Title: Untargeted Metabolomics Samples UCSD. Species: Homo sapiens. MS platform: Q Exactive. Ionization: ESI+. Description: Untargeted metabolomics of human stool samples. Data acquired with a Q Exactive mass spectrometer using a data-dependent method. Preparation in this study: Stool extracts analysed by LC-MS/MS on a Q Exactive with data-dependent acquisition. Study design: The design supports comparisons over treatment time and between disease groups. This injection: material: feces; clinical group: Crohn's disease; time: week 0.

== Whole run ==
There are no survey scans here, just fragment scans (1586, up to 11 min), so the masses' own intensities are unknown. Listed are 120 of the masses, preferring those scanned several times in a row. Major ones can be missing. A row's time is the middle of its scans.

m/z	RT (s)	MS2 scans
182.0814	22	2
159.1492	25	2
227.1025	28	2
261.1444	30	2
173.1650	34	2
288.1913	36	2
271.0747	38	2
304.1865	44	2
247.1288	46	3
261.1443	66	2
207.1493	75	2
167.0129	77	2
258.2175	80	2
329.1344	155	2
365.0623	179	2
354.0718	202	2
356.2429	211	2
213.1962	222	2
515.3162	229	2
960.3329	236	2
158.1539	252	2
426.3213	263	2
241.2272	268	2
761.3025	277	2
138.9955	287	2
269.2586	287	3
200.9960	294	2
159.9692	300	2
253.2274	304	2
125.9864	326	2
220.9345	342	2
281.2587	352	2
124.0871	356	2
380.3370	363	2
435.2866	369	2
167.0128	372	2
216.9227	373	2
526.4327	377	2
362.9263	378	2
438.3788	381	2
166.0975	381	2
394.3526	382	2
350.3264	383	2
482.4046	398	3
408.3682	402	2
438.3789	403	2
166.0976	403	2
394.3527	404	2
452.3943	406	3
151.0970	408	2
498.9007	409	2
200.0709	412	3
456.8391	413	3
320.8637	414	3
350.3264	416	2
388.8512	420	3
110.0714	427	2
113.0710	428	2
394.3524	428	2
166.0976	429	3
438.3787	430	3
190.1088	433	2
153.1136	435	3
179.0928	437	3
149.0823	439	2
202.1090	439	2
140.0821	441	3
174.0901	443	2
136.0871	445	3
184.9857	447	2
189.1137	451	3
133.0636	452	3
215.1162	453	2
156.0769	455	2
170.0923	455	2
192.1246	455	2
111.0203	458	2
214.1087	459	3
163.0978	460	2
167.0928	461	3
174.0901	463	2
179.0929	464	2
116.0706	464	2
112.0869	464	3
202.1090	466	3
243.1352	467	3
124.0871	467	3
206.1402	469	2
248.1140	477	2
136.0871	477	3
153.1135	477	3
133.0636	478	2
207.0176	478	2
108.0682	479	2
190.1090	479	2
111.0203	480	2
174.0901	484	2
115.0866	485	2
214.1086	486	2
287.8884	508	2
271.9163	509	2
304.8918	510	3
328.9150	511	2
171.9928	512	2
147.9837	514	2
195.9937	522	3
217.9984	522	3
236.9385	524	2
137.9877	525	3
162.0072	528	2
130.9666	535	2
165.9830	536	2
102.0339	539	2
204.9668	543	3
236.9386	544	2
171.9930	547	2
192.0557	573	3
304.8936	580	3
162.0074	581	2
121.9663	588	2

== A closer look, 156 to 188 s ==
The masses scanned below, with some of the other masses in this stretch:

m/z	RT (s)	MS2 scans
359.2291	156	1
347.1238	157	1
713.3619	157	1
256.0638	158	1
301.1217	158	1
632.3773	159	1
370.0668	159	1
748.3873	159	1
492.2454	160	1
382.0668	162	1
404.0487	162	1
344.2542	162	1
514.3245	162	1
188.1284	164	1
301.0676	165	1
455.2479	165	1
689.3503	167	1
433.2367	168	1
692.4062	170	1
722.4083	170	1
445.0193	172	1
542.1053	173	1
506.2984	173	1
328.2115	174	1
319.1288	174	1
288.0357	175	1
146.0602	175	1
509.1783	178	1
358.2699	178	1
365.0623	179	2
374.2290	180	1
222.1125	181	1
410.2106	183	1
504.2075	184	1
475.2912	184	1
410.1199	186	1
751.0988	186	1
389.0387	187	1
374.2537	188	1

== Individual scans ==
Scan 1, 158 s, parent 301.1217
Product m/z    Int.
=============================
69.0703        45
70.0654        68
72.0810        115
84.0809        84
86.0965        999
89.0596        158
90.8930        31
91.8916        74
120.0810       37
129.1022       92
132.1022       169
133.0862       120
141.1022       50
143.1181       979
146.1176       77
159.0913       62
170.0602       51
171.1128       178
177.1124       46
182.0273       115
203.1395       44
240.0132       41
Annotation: Ranked ion formulas (unconfirmed): C13H21N2O4S+ 0.55. The first would be C13H20N2O4S as [M+H]+. Assuming C13H21N2O4S+: assigned ions: 203.1395 C9H19N2O3+, 182.0273 C8H8NO2S+, 177.1124 C8H17O4+, 171.1128 C8H15N2O2+, 170.0602 C11H8NO+, 159.0913 C10H11N2+, 146.1176 C7H16NO2+, 143.1181 C7H15N2O+, 141.1022 C7H13N2O+, 133.0862 C6H13O3+, 132.1022 C6H14NO2+, 129.1022 C6H13N2O+, 89.0596 C4H9O2+, 86.0965 C5H12N+, 84.0809 C5H10N+, 72.0810 C4H10N+, 70.0654 C4H8N+, 69.0703 C5H9+.

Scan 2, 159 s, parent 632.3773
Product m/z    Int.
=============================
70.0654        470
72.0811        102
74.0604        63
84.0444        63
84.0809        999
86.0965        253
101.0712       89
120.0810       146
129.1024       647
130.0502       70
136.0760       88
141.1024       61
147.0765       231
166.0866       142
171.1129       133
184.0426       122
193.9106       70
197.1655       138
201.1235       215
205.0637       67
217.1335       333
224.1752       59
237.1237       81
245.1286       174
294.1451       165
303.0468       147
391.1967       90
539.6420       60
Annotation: Ion C31H50N7O7+, likely [M+H]+ of C31H49N7O7; structure open. (p = 0.87). Likely class: Polypeptides.
Peaks: 303.0468 C11H7N6O5+; 294.1451 C14H20N3O4+; 245.1286 C14H17N2O2+; 237.1237 C12H17N2O3+; 224.1752 C12H22N3O+; 217.1335 C13H17N2O+; 201.1235 C9H17N2O3+; 197.1655 C11H21N2O+; 171.1129 C8H15N2O2+; 166.0866 C9H12NO2+; 147.0765 C5H11N2O3+; 141.1024 C7H13N2O+; 136.0760 C8H10NO+; 130.0502 C5H8NO3+; 129.1024 C6H13N2O+; 120.0810 C8H10N+; 101.0712 C4H9N2O+; 86.0965 C5H12N+; 84.0809 C5H10N+; 84.0444 C4H6NO+; 74.0604 C3H8NO+; 72.0811 C4H10N+; 70.0654 C4H8N+

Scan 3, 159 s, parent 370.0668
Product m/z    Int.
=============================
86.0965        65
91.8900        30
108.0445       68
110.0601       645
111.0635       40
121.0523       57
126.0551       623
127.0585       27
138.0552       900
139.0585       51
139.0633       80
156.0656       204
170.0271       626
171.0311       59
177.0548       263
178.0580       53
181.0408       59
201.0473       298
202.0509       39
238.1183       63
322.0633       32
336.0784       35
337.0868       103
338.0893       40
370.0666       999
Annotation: Ion C15H14F2N3O4S+, likely [M+H]+ of C15H13F2N3O4S; structure open. (p = 0.96). Likely class: Benzimidazoles.
Peaks: 370.0666 precursor; 337.0868 C15H13F2N3O4+•; 181.0408 C8H6FN2O2+; 170.0271 C7H8NO2S+; 126.0551 C6H8NO2+; 110.0601 C6H8NO+; 108.0445 C6H6NO+

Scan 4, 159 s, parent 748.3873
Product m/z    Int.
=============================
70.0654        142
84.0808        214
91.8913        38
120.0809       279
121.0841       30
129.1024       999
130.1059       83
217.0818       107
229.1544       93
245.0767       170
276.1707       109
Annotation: Ion formula C35H54N7O11+; adduct and structure open. (p = 0.99). Likely class: Polypeptides.
Peaks: 276.1707 C15H22N3O2+; 245.0767 C9H13N2O6+; 229.1544 C11H21N2O3+; 217.0818 C8H13N2O5+; 129.1024 C6H13N2O+; 120.0809 C8H10N+; 84.0808 C5H10N+; 70.0654 C4H8N+

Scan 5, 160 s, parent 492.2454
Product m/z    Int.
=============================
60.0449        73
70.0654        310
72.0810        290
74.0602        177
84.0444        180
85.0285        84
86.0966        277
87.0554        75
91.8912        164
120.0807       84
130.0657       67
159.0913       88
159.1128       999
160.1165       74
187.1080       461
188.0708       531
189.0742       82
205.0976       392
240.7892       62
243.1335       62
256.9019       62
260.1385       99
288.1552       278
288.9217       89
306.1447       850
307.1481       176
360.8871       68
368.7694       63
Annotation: Ion C23H34N5O7+, likely [M+H]+ of C23H33N5O7; structure open. (p = 0.97).
Candidates for C23H33N5O7 [M+H]+, with the chance of each: 0.21 CC(C)C(NC(=O)C(N)CO)C(=O)NC(C(=O)NC(Cc1c[nH]c2ccccc12)C(=O)O)C(C)O (in silico); 0.79 other
Peaks: 306.1447 C15H20N3O4+; 288.1552 C12H22N3O5+; 243.1335 C11H19N2O4+; 205.0976 C11H13N2O2+; 188.0708 C11H10NO2+; 187.1080 C8H15N2O3+; 159.1128 C7H15N2O2+; 159.0913 C10H11N2+; 130.0657 C9H8N+; 120.0807 C8H10N+; 87.0554 C3H7N2O+; 86.0966 C5H12N+; 85.0285 C4H5O2+; 84.0444 C4H6NO+; 74.0602 C3H8NO+; 72.0810 C4H10N+; 70.0654 C4H8N+; 60.0449 C2H6NO+

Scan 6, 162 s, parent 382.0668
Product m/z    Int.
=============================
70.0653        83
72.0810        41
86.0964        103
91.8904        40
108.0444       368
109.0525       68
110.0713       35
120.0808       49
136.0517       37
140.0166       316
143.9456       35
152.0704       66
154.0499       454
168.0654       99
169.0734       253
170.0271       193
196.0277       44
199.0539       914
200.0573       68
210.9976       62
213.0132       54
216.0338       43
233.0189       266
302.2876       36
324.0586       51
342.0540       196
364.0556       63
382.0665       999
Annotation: Ranked ion formulas (unconfirmed): C16H14F2N3O4S+ 0.88. Assuming C16H14F2N3O4S+: fragments: 364.0556 C16H12F2N3O3S+, 170.0271 C7H8NO2S+, 152.0704 C8H10NO2+, 140.0166 C6H6NOS+, 136.0517 C3H7FN3O2+, 120.0808 C8H10N+, 108.0444 C6H6NO+, 72.0810 C4H10N+, 70.0653 C4H8N+.

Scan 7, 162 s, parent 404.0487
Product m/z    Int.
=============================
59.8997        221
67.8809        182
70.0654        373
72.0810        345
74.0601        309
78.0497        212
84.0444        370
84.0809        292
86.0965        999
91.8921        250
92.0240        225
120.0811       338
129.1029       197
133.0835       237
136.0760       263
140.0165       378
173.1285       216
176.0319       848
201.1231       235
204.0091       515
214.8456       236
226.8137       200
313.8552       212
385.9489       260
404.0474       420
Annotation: Low-mass fragments fit 173.1285 C8H17N2O2+, 136.0760 C8H10NO+, 120.0811 C8H10N+, 92.0240 C4H2N3+, 86.0965 C5H12N+, 84.0809 C5H10N+, 84.0444 C4H6NO+, 74.0601 C3H8NO+, 72.0810 C4H10N+, 70.0654 C4H8N+.

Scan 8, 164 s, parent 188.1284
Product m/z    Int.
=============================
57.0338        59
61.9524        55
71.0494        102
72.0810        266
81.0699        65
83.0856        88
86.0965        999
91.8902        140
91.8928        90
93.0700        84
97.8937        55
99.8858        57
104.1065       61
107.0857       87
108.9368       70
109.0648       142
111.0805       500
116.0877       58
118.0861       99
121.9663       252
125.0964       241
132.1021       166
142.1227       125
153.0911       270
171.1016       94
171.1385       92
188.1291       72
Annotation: Ion formula C9H18NO3+; adduct and structure open. (p = 1.00).
Peaks: 188.1291 precursor; 171.1016 C9H15O3+ loss of NH3; 153.0911 C9H13O2+ loss of H2O + NH3; 142.1227 C8H16NO+ loss of CH2O2; 132.1021 C6H14NO2+ loss of C3H4O; 125.0964 C8H13O+ loss of CH5NO2; 118.0861 C5H12NO2+ loss of C4H6O; 111.0805 C7H11O+ loss of C2H7NO2; 109.0648 C7H9O+; 107.0857 C8H11+; 104.1065 C5H14NO+ loss of C4H4O2; 93.0700 C7H9+; 86.0965 C5H12N+; 83.0856 C6H11+; 81.0699 C6H9+; 72.0810 C4H10N+; 71.0494 C4H7O+; 57.0338 C3H5O+

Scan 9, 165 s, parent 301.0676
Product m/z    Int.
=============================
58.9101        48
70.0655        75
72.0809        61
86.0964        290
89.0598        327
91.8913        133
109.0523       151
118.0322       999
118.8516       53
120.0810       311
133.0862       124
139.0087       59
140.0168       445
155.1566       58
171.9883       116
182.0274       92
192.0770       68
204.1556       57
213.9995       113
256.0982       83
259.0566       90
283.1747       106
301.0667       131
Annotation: Ranked ion formulas (unconfirmed): C12H17N2O3S2+ 0.64. The first would be C12H16N2O3S2 as [M+H]+. Assuming C12H17N2O3S2+: assigned ions: 259.0566 C10H15N2O2S2+, 213.9995 C8H8NO2S2+, 182.0274 C8H8NO2S+, 171.9883 C6H6NOS2+, 140.0168 C6H6NOS+, 120.0810 C8H10N+, 118.0322 C4H8NOS+, 86.0964 C5H12N+, 72.0809 C4H10N+, 70.0655 C4H8N+.

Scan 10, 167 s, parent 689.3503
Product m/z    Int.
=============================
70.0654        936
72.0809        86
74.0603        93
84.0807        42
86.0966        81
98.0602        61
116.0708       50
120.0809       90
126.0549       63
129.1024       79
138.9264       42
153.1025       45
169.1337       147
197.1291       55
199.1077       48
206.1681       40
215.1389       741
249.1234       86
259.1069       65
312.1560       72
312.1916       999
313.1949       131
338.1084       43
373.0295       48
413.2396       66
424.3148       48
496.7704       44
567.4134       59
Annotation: Ion C33H49N6O10+, likely [M+H]+ of C33H48N6O10; structure open. (p = 0.96).
Candidates for C33H48N6O10 [M+H]+, with the chance of each: 0.21 CC(C)C(NC(=O)C1CCCN1C(=O)C1CCCN1C(=O)C(NC(=O)C(Cc1ccccc1)NC(=O)C(N)CCC(=O)O)C(C)O)C(=O)O (in silico); 0.79 other
Peaks: 338.1084 C12H20NO10+; 312.1916 C15H26N3O4+; 312.1560 C14H22N3O5+; 249.1234 C13H17N2O3+; 215.1389 C10H19N2O3+; 199.1077 C9H15N2O3+; 197.1291 C10H17N2O2+; 169.1337 C9H17N2O+; 153.1025 C8H13N2O+; 129.1024 C6H13N2O+; 126.0549 C6H8NO2+; 120.0809 C8H10N+; 116.0708 C5H10NO2+; 98.0602 C5H8NO+; 86.0966 C5H12N+; 84.0807 C5H10N+; 74.0603 C3H8NO+; 72.0809 C4H10N+; 70.0654 C4H8N+

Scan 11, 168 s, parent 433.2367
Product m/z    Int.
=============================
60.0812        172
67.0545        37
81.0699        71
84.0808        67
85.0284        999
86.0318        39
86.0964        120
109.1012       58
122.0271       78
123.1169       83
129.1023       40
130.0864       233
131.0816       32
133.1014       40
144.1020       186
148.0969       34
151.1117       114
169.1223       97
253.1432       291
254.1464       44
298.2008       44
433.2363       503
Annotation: Ion C20H37N2O6S+, likely [M+H]+ of C20H36N2O6S; structure open. (p = 0.92).
Candidates for C20H36N2O6S [M+H]+, with the chance of each: 0.14 CCCCCC=CC(CC(=O)OC(CC(=O)[O-])C[N+](C)(C)C)SCC(N)C(=O)O (in silico); 0.03 CCCCCC=CC(CC(=O)OC(CCC(=O)[O-])[N+](C)(C)C)SCC(N)C(=O)O (in silico); 0.83 other
Peaks: 433.2363 precursor; 298.2008 C16H28NO4+; 253.1432 C14H21O4+; 169.1223 C10H17O2+; 151.1117 C10H15O+; 144.1020 C7H14NO2+; 133.1014 C10H13+; 130.0864 C6H12NO2+; 123.1169 C9H15+; 122.0271 C3H8NO2S+; 109.1012 C8H13+; 86.0964 C5H12N+; 85.0284 C4H5O2+; 84.0808 C5H10N+; 81.0699 C6H9+; 60.0812 C3H10N+

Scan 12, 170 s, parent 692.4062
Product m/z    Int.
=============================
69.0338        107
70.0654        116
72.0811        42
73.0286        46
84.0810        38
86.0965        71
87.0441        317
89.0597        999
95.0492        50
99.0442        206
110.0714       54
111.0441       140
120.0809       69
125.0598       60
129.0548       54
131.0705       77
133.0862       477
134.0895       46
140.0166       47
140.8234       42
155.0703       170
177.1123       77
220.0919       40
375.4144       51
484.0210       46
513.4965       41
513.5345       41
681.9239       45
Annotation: Ion C30H62NO16+, likely [M+NH4]+ of C30H58O16; structure open. (p = 0.94).
Candidates for C30H58O16 [M+NH4]+, with the chance of each: 0.13 OCCOCCOCCOCCOCCOCCOC1COC2C(OCCOCCOCCOCCOCCOCCO)COC12 (in silico); 0.05 O=C(O)CCCCC(=O)OCCOCCOCCOCCOCCOCCOCCOCCOCCOCCOCCOCCO; 0.03 O=C(CCCCC(=O)OCCOCCOCCOCCOCCOCCO)OCCOCCOCCOCCOCCOCCO (in silico); 0.79 other
Peaks: 177.1123 C8H17O4+; 155.0703 C8H11O3+; 133.0862 C6H13O3+; 131.0705 C6H11O3+; 129.0548 C6H9O3+; 125.0598 C7H9O2+; 111.0441 C6H7O2+; 99.0442 C5H7O2+; 95.0492 C6H7O+; 89.0597 C4H9O2+; 87.0441 C4H7O2+; 73.0286 C3H5O2+; 69.0338 C4H5O+

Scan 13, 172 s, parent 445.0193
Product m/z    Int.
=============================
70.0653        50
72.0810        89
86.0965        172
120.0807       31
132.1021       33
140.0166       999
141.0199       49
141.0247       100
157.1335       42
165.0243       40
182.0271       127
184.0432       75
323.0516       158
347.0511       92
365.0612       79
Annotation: Low-mass fragments fit 86.0965 C5H12N+, 72.0810 C4H10N+.

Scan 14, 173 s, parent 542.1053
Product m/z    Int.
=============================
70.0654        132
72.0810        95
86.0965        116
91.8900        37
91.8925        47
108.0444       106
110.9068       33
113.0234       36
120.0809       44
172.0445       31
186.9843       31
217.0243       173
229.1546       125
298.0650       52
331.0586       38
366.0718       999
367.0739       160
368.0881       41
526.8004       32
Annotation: Low-mass fragments fit 108.0444 C6H6NO+, 86.0965 C5H12N+, 72.0810 C4H10N+, 70.0654 C4H8N+.

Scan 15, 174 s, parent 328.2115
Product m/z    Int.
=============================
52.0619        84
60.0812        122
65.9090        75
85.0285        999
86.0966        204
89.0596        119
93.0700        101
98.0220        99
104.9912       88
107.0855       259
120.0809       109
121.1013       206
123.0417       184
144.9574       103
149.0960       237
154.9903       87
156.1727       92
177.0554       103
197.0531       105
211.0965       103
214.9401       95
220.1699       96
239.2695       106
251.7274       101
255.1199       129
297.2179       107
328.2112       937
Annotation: acylcarnitine; CAR 10:2;O; C17H29NO5; [M+H]+. Only the carbons, unsaturation and extra oxygens of the chain are known.
Peaks: 328.2112 precursor; 220.1699 C14H22NO+; 211.0965 C11H15O4+; 177.0554 C10H9O3+; 149.0960 C10H13O+; 121.1013 C9H13+; 120.0809 C8H10N+; 107.0855 C8H11+; 93.0700 C7H9+; 86.0966 C5H12N+; 85.0285 C4H5O2+; 60.0812 C3H10N+

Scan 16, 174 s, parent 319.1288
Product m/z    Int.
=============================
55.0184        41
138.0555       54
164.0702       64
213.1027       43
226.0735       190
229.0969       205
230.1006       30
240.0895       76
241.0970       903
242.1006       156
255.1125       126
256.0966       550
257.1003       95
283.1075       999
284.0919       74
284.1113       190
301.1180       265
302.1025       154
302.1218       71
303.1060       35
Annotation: Ion C16H19N2O5+, likely [M+H]+ of C16H18N2O5; structure open. (p = 0.98).
Candidates for C16H18N2O5 [M+H]+, with the chance of each: 0.19 C=CC1=C(C)C(=O)NC1(O)C=C1NC(=O)C(CCC(=O)O)=C1C; 0.08 C=CC1=C(C)C(=O)NC1=CC1(O)NC(=O)C(CCC(=O)O)=C1C; 0.06 C=CC1=C(C)C(O)(C=C2NC(=O)C(CCC(=O)O)=C2C)NC1=O; 0.67 other
Peaks: 302.1025 C16H16NO5+ loss of NH3; 301.1180 C16H17N2O4+ loss of H2O; 284.0919 C16H14NO4+ loss of H2O + NH3; 283.1075 C16H15N2O3+ loss of 2 H2O; 256.0966 C15H14NO3+ loss of CH5NO2; 255.1125 C15H15N2O2+ loss of CH2O2 + H2O; 241.0970 C14H13N2O2+ loss of C2H6O3; 229.0969 C13H13N2O2+ loss of C3H6O3; 226.0735 C13H10N2O2+•; 213.1027 C13H13N2O+; 164.0702 C9H10NO2+; 138.0555 C7H8NO2+; 55.0184 C3H3O+

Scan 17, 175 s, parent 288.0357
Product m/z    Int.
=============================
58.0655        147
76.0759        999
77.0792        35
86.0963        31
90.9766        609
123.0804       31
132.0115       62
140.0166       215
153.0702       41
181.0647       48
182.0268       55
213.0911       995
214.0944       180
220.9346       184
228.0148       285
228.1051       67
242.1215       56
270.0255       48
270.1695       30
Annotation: Precursor loses C2H4O2 to 228.0148. Low-mass fragments fit 76.0759 C3H10NO+, 58.0655 C3H8N+.

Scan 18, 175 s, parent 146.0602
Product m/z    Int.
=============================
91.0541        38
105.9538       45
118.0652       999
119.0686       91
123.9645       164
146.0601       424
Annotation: Ion formula C9H8NO+; adduct and structure open. (p = 1.00).
Peaks: 146.0601 precursor; 118.0652 C8H8N+ loss of CO

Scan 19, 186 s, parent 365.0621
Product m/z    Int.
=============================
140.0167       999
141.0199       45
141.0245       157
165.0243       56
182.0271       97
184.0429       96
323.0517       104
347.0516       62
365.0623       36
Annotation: Ion C16H17N2O4S2+, likely [M+H]+ of C16H16N2O4S2; structure open. (p = 0.95). Likely class: Benzene and substituted derivatives.
Peaks: 365.0623 precursor; 347.0516 C16H15N2O3S2+ loss of H2O; 323.0517 C14H15N2O3S2+ loss of C2H2O; 184.0429 C8H10NO2S+; 182.0271 C8H8NO2S+; 141.0245 C6H7NOS+•; 140.0167 C6H6NOS+

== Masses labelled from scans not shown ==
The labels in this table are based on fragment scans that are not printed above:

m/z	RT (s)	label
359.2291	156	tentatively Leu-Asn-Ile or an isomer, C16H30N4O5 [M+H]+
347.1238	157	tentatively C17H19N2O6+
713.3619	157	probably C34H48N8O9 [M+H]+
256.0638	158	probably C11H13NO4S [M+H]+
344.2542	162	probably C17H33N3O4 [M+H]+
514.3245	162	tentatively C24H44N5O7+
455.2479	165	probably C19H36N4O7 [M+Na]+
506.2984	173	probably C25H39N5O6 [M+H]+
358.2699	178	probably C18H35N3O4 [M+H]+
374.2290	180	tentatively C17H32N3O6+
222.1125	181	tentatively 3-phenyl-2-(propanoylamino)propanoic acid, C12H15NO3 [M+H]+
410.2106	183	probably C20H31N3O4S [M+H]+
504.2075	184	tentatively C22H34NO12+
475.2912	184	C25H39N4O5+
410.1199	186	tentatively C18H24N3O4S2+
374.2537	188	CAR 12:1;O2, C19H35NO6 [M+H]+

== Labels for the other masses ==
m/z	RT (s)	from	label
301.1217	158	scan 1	unassigned
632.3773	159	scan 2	probably C31H49N7O7 [M+H]+
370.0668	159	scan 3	probably C15H13F2N3O4S [M+H]+
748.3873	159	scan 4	C35H54N7O11+
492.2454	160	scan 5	probably C23H33N5O7 [M+H]+
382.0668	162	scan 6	unassigned
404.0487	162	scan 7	unassigned
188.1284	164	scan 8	C9H18NO3+
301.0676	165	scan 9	unassigned
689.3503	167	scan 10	probably C33H48N6O10 [M+H]+
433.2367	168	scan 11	probably C20H36N2O6S [M+H]+
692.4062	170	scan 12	probably C30H58O16 [M+NH4]+
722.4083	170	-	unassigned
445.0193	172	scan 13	unassigned
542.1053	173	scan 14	unassigned
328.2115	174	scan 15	CAR 10:2;O, C17H29NO5 [M+H]+
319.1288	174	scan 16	probably C16H18N2O5 [M+H]+
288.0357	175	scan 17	unassigned
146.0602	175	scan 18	C9H8NO+
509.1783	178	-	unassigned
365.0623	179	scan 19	probably C16H16N2O4S2 [M+H]+
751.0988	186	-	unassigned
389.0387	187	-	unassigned